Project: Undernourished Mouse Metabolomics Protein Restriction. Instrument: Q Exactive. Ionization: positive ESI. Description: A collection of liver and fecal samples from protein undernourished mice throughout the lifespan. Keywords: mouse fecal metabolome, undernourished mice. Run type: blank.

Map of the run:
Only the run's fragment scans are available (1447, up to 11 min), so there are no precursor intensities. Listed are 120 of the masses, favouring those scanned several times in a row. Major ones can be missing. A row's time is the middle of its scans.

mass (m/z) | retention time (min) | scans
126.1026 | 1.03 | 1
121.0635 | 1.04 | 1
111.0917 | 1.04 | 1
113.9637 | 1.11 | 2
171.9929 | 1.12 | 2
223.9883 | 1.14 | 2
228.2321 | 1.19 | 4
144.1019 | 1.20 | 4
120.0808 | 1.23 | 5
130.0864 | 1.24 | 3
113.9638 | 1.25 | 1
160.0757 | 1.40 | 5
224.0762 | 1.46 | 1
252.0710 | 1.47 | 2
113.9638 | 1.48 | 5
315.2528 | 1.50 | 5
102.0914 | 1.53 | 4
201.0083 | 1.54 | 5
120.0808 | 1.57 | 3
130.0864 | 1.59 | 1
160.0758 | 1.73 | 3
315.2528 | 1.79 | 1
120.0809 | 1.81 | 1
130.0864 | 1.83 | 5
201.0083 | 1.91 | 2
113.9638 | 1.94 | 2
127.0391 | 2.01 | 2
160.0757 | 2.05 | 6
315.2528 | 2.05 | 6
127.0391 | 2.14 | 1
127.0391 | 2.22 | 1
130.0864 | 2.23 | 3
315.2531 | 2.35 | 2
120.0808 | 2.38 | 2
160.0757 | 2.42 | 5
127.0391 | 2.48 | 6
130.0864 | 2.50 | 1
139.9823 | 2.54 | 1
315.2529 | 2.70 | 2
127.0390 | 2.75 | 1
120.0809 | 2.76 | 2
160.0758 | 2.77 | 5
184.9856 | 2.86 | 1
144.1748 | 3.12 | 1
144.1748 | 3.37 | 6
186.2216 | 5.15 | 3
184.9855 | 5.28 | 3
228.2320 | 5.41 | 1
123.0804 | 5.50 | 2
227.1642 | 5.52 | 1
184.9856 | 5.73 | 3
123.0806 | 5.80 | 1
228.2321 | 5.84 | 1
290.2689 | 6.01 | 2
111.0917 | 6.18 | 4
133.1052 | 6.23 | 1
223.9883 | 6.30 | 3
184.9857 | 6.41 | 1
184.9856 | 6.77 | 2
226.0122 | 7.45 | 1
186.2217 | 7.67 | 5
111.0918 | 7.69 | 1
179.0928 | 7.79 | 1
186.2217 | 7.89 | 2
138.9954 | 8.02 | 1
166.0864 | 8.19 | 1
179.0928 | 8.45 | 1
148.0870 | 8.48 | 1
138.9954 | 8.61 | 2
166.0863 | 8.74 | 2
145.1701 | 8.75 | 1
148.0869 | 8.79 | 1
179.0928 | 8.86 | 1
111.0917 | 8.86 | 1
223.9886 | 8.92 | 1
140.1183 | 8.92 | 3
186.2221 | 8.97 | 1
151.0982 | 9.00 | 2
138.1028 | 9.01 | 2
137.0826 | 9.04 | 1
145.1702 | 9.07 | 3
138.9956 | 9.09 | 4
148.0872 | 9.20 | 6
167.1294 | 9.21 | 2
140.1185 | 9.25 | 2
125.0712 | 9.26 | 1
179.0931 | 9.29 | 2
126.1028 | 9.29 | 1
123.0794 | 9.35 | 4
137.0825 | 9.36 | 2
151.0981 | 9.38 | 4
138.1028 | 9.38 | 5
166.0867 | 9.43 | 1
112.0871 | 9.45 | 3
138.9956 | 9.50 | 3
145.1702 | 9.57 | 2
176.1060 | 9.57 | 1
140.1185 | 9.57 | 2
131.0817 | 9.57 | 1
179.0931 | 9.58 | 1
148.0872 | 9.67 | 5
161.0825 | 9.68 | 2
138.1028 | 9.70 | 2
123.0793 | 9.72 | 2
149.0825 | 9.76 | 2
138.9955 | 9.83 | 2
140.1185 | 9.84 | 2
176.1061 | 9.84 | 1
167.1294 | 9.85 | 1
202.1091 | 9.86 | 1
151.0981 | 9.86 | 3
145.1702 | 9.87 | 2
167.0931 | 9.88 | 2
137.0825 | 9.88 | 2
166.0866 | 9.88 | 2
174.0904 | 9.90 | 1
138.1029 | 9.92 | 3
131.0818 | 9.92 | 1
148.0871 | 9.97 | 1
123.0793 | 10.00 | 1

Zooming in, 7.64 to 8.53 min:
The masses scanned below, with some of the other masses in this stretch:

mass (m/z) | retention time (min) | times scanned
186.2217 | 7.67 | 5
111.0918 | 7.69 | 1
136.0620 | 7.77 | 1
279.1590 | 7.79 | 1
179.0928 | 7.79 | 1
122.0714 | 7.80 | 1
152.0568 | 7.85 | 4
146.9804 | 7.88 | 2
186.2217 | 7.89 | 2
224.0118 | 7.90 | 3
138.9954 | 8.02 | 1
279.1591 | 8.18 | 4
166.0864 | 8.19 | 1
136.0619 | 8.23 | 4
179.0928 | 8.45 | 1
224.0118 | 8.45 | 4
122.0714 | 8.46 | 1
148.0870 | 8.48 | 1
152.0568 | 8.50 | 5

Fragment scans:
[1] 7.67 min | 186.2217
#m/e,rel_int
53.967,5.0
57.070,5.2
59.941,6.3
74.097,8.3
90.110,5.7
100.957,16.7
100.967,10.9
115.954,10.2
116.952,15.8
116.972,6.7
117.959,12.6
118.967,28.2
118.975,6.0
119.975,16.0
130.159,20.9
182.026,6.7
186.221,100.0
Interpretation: Composition C12H28N+; not identified further.

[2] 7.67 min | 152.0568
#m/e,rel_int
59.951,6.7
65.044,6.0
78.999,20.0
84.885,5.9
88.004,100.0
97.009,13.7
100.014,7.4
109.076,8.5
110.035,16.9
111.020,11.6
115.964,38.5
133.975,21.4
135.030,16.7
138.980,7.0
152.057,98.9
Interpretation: Composition C5H6N5O+; not identified further.

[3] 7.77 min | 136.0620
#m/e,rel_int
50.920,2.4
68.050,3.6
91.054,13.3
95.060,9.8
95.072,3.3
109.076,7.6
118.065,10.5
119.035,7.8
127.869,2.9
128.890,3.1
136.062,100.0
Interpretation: Tentative composition C5H6N5+.

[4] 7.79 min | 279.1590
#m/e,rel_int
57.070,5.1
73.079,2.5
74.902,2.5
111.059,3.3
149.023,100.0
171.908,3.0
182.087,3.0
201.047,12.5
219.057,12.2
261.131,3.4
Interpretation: [M+H]+ of C16H22O4; probably Dibutyl phthalate, CCCCOC(=O)c1ccccc1C(=O)OCCCC or a near isomer. Likely class: Benzene and substituted derivatives. This scan alone may not settle the call.
Assigned peaks: m/z 149.023 C8H5O3+; m/z 57.070 C4H9+

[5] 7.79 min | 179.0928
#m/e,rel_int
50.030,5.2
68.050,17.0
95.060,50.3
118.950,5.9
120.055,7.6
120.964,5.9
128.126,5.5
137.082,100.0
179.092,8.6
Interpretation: Ion C8H11N4O+, likely [M+H]+ of C8H10N4O; structure open.
Assigned peaks: m/z 179.092 C8H11N4O+ (precursor); m/z 137.082 C6H9N4+ (loss of C2H2O); m/z 120.055 C6H6N3+ (loss of C2H5NO); m/z 95.060 C5H7N2+ (loss of C3H4N2O); m/z 68.050 C4H6N+

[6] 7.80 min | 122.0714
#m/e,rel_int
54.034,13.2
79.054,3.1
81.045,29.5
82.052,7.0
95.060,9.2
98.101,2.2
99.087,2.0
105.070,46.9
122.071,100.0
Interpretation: Composition C6H8N3+; not identified further.
Assigned peaks: m/z 122.071 C6H8N3+ (precursor); m/z 95.060 C5H7N2+ (loss of HCN); m/z 81.045 C4H5N2+ (loss of C2H3N); m/z 54.034 C3H4N+ (loss of C3H4N2)

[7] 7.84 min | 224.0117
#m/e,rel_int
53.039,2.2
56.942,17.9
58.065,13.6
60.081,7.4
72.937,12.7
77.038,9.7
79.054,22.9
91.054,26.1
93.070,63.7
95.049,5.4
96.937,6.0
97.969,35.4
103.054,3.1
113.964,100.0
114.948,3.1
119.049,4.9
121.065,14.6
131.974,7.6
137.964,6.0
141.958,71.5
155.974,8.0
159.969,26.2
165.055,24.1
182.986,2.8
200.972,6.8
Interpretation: Reads as inorganic or metal-containing ion.

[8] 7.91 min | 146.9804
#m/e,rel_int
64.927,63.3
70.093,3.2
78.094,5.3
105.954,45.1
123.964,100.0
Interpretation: Reads as inorganic or metal-containing ion.

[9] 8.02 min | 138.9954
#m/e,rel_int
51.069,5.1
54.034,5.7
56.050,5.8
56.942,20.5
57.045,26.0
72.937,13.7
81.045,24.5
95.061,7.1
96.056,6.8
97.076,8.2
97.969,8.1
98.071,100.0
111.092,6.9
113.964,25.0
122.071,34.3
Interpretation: Reads as inorganic or metal-containing ion. This scan alone may not settle the call.

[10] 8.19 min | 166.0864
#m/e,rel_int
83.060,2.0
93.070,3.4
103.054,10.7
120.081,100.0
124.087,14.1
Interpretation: Tentatively Phenylalanine, NC(Cc1ccccc1)C(=O)O (C9H11NO2, [M+H]+). Likely class: Carboxylic acids and derivatives.
Chance of each structure for C9H11NO2 [M+H]+: Phenylalanine, NC(Cc1ccccc1)C(=O)O (51%); not listed (49%)
Assigned peaks: m/z 120.081 C8H10N+ (loss of CH2O2); m/z 103.054 C8H7+ (loss of CH5NO2)

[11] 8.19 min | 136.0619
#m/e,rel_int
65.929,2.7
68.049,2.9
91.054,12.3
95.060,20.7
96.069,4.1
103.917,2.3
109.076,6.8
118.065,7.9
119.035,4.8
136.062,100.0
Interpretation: Composition C5H6N5+; not identified further.

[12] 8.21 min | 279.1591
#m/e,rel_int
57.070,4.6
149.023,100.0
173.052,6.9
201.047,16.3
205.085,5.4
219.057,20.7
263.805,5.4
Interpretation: [M+H]+ of C16H22O4; probably Dibutyl phthalate, CCCCOC(=O)c1ccccc1C(=O)OCCCC or a near isomer. Likely class: Benzene and substituted derivatives.
Assigned peaks: m/z 205.085 C12H13O3+ (loss of C4H10O); m/z 149.023 C8H5O3+; m/z 57.070 C4H9+

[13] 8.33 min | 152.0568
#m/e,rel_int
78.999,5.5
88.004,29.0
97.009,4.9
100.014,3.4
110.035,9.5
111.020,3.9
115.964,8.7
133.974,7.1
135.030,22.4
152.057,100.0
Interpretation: Composition C5H6N5O+; not identified further.

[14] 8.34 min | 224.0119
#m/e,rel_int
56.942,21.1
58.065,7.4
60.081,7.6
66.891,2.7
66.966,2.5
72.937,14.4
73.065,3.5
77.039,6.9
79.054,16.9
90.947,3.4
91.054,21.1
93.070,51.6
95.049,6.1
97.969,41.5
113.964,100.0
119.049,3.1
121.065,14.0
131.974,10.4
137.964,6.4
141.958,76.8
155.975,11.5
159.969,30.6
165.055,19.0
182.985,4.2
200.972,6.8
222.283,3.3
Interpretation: Reads as inorganic or metal-containing ion.

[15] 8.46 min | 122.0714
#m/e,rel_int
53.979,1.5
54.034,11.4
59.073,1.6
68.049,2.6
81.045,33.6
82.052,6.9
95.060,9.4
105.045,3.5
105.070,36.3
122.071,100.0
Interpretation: Composition C6H8N3+; not identified further.
Assigned peaks: m/z 122.071 C6H8N3+ (precursor); m/z 105.045 C6H5N2+ (loss of NH3); m/z 95.060 C5H7N2+ (loss of HCN); m/z 81.045 C4H5N2+ (loss of C2H3N); m/z 68.049 C4H6N+ (loss of C2H2N2); m/z 54.034 C3H4N+ (loss of C3H4N2)

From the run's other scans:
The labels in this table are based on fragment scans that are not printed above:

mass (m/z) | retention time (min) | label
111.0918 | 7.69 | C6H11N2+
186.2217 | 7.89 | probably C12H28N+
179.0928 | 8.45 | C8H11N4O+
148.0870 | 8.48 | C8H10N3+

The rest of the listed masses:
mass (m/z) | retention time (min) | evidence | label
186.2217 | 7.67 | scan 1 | probably C12H28N+
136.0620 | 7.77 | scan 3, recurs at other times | tentatively C5H6N5+ (perhaps background, or a peak's tail)
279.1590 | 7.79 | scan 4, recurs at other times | likely Dibutyl phthalate or an isomer, C16H22O4 [M+H]+, usually a lab contaminant (perhaps background, or a peak's tail)
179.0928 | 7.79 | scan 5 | probably C8H10N4O [M+H]+
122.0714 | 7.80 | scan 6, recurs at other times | C6H8N3+ (perhaps background, or a peak's tail)
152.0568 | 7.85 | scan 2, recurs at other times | probably C5H6N5O+ (perhaps background, or a peak's tail)
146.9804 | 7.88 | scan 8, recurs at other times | probably an inorganic or metal-containing ion (perhaps background, or a peak's tail)
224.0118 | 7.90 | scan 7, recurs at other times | probably an inorganic or metal-containing ion (perhaps background, or a peak's tail)
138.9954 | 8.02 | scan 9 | probably an inorganic or metal-containing ion
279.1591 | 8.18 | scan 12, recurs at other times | likely Dibutyl phthalate or an isomer, C16H22O4 [M+H]+, usually a lab contaminant (perhaps background, or a peak's tail)
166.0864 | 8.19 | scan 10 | tentatively Phenylalanine, C9H11NO2 [M+H]+
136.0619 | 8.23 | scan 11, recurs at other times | probably C5H6N5+ (perhaps background, or a peak's tail)
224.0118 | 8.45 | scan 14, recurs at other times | probably an inorganic or metal-containing ion (perhaps background, or a peak's tail)
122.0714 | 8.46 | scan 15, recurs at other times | C6H8N3+ (perhaps background, or a peak's tail)
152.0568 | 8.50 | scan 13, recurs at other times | probably C5H6N5O+ (perhaps background, or a peak's tail)